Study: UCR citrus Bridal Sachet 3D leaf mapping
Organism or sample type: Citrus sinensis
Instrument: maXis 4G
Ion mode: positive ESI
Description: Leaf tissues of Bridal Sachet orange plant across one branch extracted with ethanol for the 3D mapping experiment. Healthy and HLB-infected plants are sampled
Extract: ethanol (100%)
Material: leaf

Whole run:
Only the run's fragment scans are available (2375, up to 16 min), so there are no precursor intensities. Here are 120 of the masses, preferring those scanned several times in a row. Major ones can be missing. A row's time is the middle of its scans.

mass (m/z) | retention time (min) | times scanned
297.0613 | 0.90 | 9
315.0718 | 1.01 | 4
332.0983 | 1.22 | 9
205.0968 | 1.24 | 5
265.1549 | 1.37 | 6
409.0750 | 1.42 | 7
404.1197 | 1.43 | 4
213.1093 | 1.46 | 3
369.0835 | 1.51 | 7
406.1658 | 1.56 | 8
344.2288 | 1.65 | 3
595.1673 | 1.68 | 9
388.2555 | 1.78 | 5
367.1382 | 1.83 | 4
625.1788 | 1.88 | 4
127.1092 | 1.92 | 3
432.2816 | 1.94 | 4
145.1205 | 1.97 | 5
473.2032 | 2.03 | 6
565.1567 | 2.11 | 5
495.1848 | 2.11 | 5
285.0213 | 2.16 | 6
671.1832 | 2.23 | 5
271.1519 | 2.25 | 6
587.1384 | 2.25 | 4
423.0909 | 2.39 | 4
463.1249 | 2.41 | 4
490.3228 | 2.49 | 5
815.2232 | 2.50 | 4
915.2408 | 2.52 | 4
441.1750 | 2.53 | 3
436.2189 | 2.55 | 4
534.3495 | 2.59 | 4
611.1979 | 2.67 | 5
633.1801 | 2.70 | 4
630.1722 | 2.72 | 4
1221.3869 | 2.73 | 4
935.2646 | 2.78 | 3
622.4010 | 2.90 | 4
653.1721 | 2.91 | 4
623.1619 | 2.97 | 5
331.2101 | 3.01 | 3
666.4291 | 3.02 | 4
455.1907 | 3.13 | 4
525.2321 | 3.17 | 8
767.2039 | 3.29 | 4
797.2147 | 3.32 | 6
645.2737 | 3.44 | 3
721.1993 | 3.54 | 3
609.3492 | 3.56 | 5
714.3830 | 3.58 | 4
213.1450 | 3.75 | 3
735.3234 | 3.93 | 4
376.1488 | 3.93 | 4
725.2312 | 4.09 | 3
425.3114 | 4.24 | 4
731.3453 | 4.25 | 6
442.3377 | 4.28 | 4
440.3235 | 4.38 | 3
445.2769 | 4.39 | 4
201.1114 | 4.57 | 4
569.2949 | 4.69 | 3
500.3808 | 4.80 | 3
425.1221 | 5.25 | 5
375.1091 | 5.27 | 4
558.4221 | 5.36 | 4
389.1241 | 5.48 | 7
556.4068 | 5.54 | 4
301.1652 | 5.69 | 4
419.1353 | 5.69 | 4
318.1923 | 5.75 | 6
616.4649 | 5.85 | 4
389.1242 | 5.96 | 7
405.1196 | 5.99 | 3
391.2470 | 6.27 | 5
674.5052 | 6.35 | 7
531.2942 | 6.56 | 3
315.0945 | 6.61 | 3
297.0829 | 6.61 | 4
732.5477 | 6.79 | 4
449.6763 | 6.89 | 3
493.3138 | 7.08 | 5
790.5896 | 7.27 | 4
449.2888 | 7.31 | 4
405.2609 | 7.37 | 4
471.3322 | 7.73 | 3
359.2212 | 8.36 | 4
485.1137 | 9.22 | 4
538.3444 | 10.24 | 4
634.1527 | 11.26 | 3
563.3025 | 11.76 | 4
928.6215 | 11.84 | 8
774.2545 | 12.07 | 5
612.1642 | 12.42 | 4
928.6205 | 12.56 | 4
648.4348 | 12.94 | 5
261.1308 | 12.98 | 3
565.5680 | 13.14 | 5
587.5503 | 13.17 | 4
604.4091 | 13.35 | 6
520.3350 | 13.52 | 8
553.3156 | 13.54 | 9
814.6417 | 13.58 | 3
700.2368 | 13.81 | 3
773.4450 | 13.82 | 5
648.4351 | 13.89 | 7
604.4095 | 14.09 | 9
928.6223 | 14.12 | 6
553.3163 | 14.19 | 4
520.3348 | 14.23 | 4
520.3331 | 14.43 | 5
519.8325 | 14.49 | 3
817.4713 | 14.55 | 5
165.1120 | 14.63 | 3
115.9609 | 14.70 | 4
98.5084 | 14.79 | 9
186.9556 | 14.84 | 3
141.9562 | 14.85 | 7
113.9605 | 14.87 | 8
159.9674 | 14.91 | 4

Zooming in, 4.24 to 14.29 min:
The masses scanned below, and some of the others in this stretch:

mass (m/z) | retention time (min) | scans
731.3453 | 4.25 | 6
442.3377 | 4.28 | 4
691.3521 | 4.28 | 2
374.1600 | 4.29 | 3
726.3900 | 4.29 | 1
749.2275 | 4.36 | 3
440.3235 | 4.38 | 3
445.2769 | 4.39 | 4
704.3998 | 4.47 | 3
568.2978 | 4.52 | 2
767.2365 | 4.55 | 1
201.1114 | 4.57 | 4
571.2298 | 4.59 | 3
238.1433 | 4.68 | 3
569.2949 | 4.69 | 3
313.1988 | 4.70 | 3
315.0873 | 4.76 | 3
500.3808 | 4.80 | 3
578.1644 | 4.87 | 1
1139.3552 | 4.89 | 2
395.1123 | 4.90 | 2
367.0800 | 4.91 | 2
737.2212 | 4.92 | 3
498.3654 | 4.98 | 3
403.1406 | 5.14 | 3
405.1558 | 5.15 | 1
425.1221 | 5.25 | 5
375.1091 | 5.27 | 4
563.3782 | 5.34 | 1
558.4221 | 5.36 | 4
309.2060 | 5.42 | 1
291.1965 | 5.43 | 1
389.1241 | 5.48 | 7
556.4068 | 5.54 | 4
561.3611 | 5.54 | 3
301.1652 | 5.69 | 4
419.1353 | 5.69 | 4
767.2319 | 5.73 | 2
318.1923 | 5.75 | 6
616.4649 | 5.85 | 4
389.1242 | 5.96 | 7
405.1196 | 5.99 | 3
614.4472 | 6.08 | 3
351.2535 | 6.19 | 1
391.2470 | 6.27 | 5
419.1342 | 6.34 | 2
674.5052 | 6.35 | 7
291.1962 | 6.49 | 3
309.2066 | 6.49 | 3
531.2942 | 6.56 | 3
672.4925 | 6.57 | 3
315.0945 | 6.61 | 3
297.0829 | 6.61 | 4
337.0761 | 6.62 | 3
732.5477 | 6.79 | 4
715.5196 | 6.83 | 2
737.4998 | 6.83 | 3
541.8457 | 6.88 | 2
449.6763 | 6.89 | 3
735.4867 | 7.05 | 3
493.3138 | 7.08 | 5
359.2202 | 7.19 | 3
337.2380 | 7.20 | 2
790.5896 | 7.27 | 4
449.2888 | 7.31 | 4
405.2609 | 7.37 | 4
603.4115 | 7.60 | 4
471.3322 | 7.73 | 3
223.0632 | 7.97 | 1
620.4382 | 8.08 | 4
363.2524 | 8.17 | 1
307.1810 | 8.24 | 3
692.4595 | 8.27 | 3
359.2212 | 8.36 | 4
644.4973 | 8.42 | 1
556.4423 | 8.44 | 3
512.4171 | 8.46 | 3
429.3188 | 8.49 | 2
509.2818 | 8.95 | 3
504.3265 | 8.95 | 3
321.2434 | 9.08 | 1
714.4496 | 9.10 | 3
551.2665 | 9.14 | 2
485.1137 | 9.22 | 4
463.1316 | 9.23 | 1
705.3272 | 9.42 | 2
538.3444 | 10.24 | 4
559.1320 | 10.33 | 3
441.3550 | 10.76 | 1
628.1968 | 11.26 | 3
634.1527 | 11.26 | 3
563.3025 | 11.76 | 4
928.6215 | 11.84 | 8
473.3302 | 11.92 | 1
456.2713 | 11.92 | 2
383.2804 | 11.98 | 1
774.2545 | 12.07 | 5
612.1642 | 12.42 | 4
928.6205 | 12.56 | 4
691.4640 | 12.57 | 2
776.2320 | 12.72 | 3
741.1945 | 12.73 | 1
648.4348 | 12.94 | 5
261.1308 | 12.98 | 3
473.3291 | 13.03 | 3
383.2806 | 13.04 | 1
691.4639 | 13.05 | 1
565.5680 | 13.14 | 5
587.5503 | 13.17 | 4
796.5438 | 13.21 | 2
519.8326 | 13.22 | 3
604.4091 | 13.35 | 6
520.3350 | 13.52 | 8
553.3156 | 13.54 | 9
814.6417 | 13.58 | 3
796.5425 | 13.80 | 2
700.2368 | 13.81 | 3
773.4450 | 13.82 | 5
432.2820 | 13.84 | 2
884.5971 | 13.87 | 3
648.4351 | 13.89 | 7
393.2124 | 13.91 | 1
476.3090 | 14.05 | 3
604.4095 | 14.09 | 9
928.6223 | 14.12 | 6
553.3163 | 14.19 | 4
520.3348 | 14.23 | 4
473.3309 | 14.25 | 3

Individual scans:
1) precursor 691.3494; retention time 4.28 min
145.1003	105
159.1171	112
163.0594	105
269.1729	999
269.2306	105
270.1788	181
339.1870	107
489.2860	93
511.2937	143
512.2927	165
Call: Small ions: 159.1171 C12H15+.

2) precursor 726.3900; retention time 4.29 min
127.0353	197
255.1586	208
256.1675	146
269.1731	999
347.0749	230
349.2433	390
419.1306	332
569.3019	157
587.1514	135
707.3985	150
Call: Level 4: C41H49F2N7O3 | [M+H]+.
Peak assignments: 349.2433 C21H31F2N2+

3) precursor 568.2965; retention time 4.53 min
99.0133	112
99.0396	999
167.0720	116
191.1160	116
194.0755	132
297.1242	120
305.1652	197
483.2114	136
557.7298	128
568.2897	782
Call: Not annotated.

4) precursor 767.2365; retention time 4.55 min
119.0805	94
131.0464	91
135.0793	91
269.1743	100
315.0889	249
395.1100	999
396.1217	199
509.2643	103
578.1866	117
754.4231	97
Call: Ion formula probably C40H40NaO14+. A better scan would help confirm this.
Peak assignments: 315.0889 C10H19O11+; 269.1743 C15H25O4+; 135.0793 C9H11O+; 131.0464 C7H8NaO+

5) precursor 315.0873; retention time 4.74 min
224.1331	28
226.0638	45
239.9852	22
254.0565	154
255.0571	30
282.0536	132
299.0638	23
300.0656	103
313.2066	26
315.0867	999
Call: C17H15O6+; most likely C17H14O6 as [M+H]+. No structure assigned.

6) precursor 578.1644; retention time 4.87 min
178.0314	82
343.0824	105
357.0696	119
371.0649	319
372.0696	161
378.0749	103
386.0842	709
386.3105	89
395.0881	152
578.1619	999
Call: Ranked ion formulas (unconfirmed): C22H32N3O13S+, score 0.17.

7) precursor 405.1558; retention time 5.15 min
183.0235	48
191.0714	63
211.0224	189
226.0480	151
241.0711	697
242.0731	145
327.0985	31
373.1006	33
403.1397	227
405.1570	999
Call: C21H25O8+; most likely C21H24O8 as [M+H]+. No structure assigned.
Candidates for C21H24O8 [M+H]+, with the chance of each: 41% Citromitin, COc1ccc(C2CC(=O)c3c(OC)c(OC)c(OC)c(OC)c3O2)cc1OC; 5% COc1c(C)cc(C2CC(=O)c3c(OC)c(OC)c(OC)c(OC)c3O2)cc1O; 5% COc1ccc(C=CC(=O)c2c(O)c(OC)c(OC)c(OC)c2OC)cc1OC; 49% something else
Peak assignments: 405.1570 C21H25O8+ precursor; 241.0711 C11H13O6+; 211.0224 C9H7O6+; 191.0714 C11H11O3+

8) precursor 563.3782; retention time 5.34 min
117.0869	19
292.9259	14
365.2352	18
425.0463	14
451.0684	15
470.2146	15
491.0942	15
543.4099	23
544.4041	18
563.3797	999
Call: Ion formula probably C27H56NaO10+. Another ion of the same compound would help confirm this.

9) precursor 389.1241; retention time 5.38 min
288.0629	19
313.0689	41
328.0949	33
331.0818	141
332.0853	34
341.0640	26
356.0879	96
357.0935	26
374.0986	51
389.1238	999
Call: Formula C20H20O8, ion [M+H]+. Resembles Artemetin (COc1ccc(-c2oc3cc(OC)c(OC)c(O)c3c(=O)c2OC)cc1OC) but not peak for peak; possibly an isomer.
Peak assignments: 389.1238 C20H21O8+ precursor; 341.0640 C18H13O7+; 331.0818 C17H15O7+ loss of C3H6O; 313.0689 C17H13O6+ loss of C3H8O2

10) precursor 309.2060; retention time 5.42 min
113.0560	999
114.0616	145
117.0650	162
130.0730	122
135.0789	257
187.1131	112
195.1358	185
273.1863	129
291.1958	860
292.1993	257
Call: Ion formula probably C18H29O4+. Much of the strong signal is not assigned to this ion.

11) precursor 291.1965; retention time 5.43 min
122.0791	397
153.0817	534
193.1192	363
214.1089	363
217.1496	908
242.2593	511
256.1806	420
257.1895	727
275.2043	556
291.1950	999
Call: Ion formula probably C18H27O3+. A better scan would help confirm this.

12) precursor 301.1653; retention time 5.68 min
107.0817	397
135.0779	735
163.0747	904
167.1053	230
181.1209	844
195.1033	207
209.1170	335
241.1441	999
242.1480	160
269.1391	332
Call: C15H25O6+; most likely C15H24O6 as [M+H]+. No structure assigned.
Peak assignments: 269.1391 C14H21O5+ loss of CH4O; 241.1441 C13H21O4+ loss of C2H4O2; 209.1170 C12H17O3+ loss of C3H8O3; 181.1209 C11H17O2+; 167.1053 C10H15O2+; 163.0747 C10H11O2+

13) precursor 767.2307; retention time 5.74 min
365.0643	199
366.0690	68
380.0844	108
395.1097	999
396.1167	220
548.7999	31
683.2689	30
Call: Composition C40H40NaO14+; not identified further.

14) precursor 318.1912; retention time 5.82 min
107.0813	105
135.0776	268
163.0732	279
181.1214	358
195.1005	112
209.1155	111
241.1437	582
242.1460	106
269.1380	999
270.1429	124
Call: Elutes with scan 12, and together they fit one molecule, C15H24O6, as [M+H]+ there and [M+NH4]+ here. That would make the ion C15H28NO6+.
Peak assignments: 269.1380 C14H21O5+; 241.1437 C13H21O4+ loss of C2H7NO2; 209.1155 C12H17O3+; 181.1214 C11H17O2+; 163.0732 C10H11O2+

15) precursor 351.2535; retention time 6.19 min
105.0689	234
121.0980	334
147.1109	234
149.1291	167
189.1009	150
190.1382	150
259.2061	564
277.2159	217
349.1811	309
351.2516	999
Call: Ion formula probably C21H35O4+. Much of the strong signal is not assigned to this ion.

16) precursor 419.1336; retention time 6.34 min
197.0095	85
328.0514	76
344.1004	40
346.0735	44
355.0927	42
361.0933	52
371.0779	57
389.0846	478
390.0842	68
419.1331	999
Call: C21H23O9+; most likely C21H22O9 as [M+H]+. No structure assigned.
Candidates for C21H22O9 [M+H]+, with the chance of each: 7% Natsudaidain, COc1ccc(-c2oc3c(OC)c(OC)c(OC)c(OC)c3c(=O)c2O)cc1OC; 4% Gardenin A, COc1cc(-c2cc(=O)c3c(O)c(OC)c(OC)c(OC)c3o2)cc(OC)c1OC; 89% something else
Peak assignments: 419.1331 C21H23O9+ precursor; 389.0846 C19H17O9+ loss of C2H6; 371.0779 C19H15O8+; 361.0933 C18H17O8+ loss of C3H6O

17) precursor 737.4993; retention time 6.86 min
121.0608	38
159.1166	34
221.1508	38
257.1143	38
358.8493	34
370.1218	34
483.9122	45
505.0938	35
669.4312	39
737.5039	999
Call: Ion formula probably C36H74NaO13+. Another ion of the same compound would help confirm this.

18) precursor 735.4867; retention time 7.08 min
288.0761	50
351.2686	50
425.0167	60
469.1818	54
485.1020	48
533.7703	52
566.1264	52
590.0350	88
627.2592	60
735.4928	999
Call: Ion formula probably C38H71O13+. Another ion of the same compound would help confirm this.

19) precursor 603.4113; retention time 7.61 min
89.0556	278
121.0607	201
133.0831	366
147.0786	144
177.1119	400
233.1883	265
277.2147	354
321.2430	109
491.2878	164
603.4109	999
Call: C32H59O10+; most likely C32H58O10 as [M+H]+. No structure assigned.
Candidates for C32H58O10 [M+H]+, with the chance of each: 26% Igepal CA, CC(C)(C)CC(C)(C)c1ccc(OCCOCCOCCOCCOCCOCCOCCOCCOCCO)cc1; 74% something else
Peak assignments: 603.4109 C32H59O10+ precursor; 491.2878 C24H43O10+; 321.2430 C20H33O3+; 277.2147 C18H29O2+; 233.1883 C16H25O+; 177.1119 C8H17O4+; 147.0786 C10H11O+

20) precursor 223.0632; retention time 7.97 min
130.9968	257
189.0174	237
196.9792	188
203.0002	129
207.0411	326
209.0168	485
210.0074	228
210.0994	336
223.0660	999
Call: Likely siloxane background ion. A better scan would help confirm this.

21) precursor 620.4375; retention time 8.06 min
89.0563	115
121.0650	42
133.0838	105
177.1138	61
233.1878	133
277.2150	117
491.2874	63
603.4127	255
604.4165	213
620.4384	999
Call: Composition C32H62NO10+; not identified further.
Peak assignments: 620.4384 C32H62NO10+ precursor; 603.4127 C32H59O10+ loss of NH3; 491.2874 C24H43O10+; 277.2150 C18H29O2+; 233.1878 C16H25O+; 121.0650 C8H9O+

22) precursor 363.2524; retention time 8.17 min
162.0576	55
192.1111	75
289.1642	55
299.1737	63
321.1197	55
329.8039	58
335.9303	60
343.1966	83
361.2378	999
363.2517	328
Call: Ion formula probably C20H36NaO4+. A better scan would help confirm this.

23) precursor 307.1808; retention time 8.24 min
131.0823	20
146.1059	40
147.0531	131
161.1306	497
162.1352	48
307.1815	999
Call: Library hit: Fenazaquin; C20H22N2O; [M+H]+; CC(C)(C)c1ccc(CCOc2ncnc3ccccc23)cc1.
Peak assignments: 307.1815 C20H23N2O+ precursor; 161.1306 C12H17+

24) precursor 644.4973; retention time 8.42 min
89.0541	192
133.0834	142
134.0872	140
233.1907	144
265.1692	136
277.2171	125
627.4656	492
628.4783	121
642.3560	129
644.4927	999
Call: Ion formula probably C32H70NO11+. A better scan would help confirm this.

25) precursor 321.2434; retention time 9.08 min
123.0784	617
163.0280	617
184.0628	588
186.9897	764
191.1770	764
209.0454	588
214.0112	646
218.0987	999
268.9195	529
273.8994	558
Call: Composition C20H33O3+; not identified further. A better scan would help confirm this.

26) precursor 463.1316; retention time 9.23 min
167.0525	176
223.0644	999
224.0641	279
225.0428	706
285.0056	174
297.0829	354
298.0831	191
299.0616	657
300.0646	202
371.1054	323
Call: Likely siloxane background ion.

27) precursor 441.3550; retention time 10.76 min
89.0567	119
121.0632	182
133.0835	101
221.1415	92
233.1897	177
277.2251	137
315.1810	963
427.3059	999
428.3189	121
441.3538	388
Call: Composition C24H50NaO5+; not identified further. Another ion of the same compound would help confirm this. Much of the strong signal is not assigned to this ion.

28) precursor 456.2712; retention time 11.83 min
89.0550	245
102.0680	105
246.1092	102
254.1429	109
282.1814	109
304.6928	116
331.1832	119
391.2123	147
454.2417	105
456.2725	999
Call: Not annotated.

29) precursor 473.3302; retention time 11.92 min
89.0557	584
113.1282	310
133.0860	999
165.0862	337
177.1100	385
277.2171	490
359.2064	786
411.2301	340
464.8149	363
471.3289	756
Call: Ion formula probably C26H47O7+. The selected precursor is its M+2 isotope peak.

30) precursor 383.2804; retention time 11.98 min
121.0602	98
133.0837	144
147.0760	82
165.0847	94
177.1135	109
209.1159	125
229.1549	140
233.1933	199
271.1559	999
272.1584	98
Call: Ion formula probably C22H39O5+. A better scan would help confirm this.

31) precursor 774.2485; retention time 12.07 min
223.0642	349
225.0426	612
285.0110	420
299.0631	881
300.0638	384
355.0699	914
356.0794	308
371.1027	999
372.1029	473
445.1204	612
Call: Likely siloxane background ion.

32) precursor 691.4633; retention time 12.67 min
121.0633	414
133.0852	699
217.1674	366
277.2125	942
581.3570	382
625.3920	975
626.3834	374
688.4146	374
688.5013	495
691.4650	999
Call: Ion formula probably C36H67O12+. A better scan would help confirm this. Much of the strong signal is not assigned to this ion.

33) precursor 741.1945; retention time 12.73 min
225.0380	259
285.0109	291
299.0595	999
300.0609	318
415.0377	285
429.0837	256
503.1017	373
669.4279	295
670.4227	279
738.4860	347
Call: Likely siloxane background ion. A better scan would help confirm this.

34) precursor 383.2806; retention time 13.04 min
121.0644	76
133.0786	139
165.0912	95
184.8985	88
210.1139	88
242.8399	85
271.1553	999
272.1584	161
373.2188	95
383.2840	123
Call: Tentatively Triton X-45(n=4), CC(C)(C)CC(C)(C)c1ccc(OCCOCCOCCOCCO)cc1 (C22H38O5, [M+H]+). A better scan would help confirm this.
Candidates for C22H38O5 [M+H]+, with the chance of each: 61% Triton X-45(n=4), CC(C)(C)CC(C)(C)c1ccc(OCCOCCOCCOCCO)cc1; 39% something else
Peak assignments: 271.1553 C14H23O5+; 165.0912 C10H13O2+; 121.0644 C8H9O+

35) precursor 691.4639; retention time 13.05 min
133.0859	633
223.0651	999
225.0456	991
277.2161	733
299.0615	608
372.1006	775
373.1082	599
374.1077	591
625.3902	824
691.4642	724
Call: Composition C36H67O12+; not identified further. Another ion of the same compound would help confirm this.

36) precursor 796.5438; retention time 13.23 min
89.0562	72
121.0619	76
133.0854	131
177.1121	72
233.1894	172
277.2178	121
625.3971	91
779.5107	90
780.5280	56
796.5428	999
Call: Composition C40H78NO14+; not identified further.
Peak assignments: 796.5428 C40H78NO14+ precursor; 779.5107 C40H75O14+ loss of NH3; 277.2178 C18H29O2+; 233.1894 C16H25O+; 177.1121 C8H17O4+; 133.0854 C6H13O3+

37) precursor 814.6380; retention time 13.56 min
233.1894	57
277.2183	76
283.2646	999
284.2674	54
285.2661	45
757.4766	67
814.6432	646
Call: C46H88NO10+; most likely C46H84O10 as [M+NH4]+. No structure assigned.
Candidates for C46H84O10 [M+NH4]+, with the chance of each: 45% CCCCCCCCCCCCCCCC(=O)OCCOCCOCCOCCOCCOCCOCCOCCOc1ccc(CCCCCCCC)cc1; 55% something else
Peak assignments: 814.6432 C46H88NO10+ precursor; 283.2646 C18H35O2+; 233.1894 C16H25O+

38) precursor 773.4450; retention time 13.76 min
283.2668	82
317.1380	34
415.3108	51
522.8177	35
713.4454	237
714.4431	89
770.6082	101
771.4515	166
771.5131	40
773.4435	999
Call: Ion formula probably C41H66NaO12+. A better scan would help confirm this.

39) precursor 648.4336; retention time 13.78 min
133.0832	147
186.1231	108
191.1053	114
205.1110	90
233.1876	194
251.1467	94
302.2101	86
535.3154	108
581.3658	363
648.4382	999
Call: Unassigned.

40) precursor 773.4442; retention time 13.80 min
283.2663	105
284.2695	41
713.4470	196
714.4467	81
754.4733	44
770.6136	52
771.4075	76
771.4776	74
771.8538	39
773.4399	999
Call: Ion formula probably C41H66NaO12+. A better scan would help confirm this.

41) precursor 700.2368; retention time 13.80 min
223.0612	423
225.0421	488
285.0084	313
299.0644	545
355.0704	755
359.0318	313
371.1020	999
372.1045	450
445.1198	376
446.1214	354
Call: Likely siloxane background ion. A better scan would help confirm this.

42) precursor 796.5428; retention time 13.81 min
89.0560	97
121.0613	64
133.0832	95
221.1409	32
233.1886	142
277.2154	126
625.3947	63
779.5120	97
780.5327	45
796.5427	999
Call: Composition C40H78NO14+; not identified further. A better scan would help confirm this.
Peak assignments: 796.5427 C40H78NO14+ precursor; 779.5120 C40H75O14+ loss of NH3; 277.2154 C18H29O2+; 233.1886 C16H25O+

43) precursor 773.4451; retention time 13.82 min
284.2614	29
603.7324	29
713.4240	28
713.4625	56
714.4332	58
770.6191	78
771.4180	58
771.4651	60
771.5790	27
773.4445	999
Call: Composition C38H70KO13+; not identified further. Another ion of the same compound would help confirm this.

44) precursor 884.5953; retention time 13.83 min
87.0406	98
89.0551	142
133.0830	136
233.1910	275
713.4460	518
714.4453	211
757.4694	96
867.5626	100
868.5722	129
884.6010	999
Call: Precursor loses NH3 to 867.5626.

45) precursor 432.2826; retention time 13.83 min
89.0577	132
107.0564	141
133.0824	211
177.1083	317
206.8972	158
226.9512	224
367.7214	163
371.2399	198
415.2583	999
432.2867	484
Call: Ion formula probably C18H42NO10+. A better scan would help confirm this. Much of the strong signal is not assigned to this ion.

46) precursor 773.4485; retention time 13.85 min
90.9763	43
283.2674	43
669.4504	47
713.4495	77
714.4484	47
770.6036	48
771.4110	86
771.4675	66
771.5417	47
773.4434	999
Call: Ion formula probably C41H66NaO12+. A better scan would help confirm this.

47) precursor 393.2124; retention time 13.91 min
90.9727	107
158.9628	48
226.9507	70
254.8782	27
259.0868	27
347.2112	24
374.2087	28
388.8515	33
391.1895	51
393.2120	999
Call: Ion formula probably C16H34NaO9+. Another ion of the same compound would help confirm this.

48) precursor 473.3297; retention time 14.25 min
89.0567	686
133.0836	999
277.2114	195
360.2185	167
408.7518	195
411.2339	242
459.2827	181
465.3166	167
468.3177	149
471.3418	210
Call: Ion formula probably C29H45O5+. A better scan would help confirm this. Much of the strong signal is not assigned to this ion.

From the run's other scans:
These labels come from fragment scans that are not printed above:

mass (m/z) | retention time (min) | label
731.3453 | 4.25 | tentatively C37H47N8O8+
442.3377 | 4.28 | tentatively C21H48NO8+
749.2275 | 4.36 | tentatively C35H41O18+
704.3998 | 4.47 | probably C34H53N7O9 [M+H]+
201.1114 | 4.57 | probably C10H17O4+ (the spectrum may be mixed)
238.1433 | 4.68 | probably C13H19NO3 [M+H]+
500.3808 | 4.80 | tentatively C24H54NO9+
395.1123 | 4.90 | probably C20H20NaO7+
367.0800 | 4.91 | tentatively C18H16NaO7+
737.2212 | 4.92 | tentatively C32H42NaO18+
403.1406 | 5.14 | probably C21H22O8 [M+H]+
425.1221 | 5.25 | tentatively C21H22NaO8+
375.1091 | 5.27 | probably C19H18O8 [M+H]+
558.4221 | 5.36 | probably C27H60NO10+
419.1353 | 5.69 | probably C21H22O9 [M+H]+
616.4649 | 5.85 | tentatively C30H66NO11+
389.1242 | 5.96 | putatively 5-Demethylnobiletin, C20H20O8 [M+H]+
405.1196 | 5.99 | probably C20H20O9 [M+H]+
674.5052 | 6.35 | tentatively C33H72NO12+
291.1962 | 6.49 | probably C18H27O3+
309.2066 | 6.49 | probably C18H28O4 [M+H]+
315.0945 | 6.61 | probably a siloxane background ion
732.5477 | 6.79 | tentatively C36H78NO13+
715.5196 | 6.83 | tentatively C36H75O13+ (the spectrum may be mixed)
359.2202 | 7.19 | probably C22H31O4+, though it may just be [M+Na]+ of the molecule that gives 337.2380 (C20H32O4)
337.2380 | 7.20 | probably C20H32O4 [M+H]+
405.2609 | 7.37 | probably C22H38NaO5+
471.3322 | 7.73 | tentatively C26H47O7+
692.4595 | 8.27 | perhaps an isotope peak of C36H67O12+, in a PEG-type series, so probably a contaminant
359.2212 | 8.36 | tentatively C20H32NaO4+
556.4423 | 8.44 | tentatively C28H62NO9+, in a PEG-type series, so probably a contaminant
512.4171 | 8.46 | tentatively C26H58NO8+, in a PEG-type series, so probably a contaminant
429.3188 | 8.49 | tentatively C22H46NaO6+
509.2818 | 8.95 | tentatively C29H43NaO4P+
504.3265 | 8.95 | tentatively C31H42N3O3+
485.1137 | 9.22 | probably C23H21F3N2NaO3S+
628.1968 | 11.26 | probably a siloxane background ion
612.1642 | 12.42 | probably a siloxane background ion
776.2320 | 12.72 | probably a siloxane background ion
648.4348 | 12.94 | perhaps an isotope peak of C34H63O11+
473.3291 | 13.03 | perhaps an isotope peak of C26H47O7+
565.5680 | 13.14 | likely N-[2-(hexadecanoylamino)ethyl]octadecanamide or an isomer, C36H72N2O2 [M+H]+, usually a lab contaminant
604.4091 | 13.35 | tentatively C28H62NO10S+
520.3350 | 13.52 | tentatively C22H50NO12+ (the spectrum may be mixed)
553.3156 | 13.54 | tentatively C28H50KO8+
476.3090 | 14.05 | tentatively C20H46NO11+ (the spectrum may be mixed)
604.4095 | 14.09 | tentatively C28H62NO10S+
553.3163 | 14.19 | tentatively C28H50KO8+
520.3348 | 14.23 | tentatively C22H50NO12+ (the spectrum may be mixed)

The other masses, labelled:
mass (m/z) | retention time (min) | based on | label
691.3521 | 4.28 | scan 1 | not assigned
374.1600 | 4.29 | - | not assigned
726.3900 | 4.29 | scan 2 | probably C41H49F2N7O3 [M+H]+
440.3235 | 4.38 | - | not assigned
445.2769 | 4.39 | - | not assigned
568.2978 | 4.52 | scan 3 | not assigned
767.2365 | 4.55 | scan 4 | tentatively C40H40NaO14+
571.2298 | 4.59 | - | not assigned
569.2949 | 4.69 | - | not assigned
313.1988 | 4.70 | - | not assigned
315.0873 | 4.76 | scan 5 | probably C17H14O6 [M+H]+
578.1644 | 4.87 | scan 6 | not assigned
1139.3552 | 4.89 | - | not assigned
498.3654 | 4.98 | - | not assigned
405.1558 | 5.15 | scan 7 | probably C21H24O8 [M+H]+
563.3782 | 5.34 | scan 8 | tentatively C27H56NaO10+
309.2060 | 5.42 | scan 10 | tentatively C18H29O4+ (the spectrum may be mixed)
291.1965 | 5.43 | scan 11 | tentatively C18H27O3+
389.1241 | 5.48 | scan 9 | tentatively Artemetin or an isomer, C20H20O8 [M+H]+
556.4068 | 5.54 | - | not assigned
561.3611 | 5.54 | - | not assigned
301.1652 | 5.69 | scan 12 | probably C15H24O6 [M+H]+
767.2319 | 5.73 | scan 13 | C40H40NaO14+
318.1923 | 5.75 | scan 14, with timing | probably [M+NH4]+ of the molecule that gives 301.1652 (C15H24O6)
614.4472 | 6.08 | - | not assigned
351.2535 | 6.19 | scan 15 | tentatively C21H35O4+ (the spectrum may be mixed)
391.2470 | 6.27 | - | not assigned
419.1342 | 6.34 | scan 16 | probably C21H22O9 [M+H]+
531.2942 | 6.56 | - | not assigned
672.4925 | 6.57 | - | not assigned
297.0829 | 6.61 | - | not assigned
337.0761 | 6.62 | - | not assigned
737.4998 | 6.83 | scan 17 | tentatively C36H74NaO13+
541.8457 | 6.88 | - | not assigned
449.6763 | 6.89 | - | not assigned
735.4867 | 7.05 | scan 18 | tentatively C38H71O13+
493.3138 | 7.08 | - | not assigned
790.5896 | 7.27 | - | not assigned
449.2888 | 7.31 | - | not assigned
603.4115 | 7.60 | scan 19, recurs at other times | probably C32H58O10 [M+H]+ (perhaps background, or a peak's tail)
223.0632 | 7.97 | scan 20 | probably a siloxane background ion
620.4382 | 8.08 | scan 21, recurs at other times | C32H62NO10+ (perhaps background, or a peak's tail)
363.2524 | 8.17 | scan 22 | tentatively C20H36NaO4+
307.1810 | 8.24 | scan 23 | putatively Fenazaquin, C20H22N2O [M+H]+
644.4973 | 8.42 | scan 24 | tentatively C32H70NO11+, in a PEG-type series, so probably a contaminant
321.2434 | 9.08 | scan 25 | probably C20H33O3+
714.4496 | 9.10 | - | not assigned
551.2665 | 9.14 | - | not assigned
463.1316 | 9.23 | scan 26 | probably a siloxane background ion
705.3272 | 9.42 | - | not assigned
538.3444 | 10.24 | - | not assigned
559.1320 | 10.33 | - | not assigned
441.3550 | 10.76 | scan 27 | probably C24H50NaO5+ (the spectrum may be mixed)
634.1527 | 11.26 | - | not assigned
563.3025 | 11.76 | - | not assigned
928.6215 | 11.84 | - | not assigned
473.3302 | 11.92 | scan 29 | perhaps an isotope peak of C26H47O7+
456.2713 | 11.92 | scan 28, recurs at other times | not assigned (perhaps background, or a peak's tail)
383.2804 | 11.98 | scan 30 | tentatively C22H39O5+
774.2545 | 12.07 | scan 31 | probably a siloxane background ion
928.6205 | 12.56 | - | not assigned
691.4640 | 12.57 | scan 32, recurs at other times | tentatively C36H67O12+ (the spectrum may be mixed) (perhaps background, or a peak's tail)
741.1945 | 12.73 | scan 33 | probably a siloxane background ion
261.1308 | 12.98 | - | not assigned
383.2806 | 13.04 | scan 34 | tentatively Triton X-45(n=4), C22H38O5 [M+H]+, usually a lab contaminant
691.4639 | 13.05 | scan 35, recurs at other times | probably C36H67O12+ (perhaps background, or a peak's tail)
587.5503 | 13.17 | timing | probably [M+Na]+ of the molecule that gives 565.5680 (likely N-[2-(hexadecanoylamino)ethyl]octadecanamide or an isomer), usually a lab contaminant
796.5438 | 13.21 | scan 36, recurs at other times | C40H78NO14+ (perhaps background, or a peak's tail)
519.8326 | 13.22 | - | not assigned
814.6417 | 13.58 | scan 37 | probably C46H84O10 [M+NH4]+
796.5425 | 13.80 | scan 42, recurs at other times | probably C40H78NO14+ (perhaps background, or a peak's tail)
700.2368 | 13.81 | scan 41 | probably a siloxane background ion
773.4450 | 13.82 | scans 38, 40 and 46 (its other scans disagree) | tentatively C41H66NaO12+
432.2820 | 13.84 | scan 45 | tentatively C18H42NO10+ (the spectrum may be mixed)
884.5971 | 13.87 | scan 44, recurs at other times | not assigned (perhaps background, or a peak's tail)
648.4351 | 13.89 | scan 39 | not assigned
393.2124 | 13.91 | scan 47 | tentatively C16H34NaO9+
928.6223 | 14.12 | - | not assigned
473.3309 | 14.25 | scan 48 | tentatively C29H45O5+ (the spectrum may be mixed)

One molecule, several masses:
- At 5.69 min, 2 masses probably come from one molecule, C15H24O6: 301.1652 [M+H]+ and 318.1923 [M+NH4]+.
- At 13.14 min, 2 masses probably come from one molecule, likely N-[2-(hexadecanoylamino)ethyl]octadecanamide or an isomer (C36H72N2O2), usually a lab contaminant: 565.5680 [M+H]+ and 587.5503 [M+Na]+.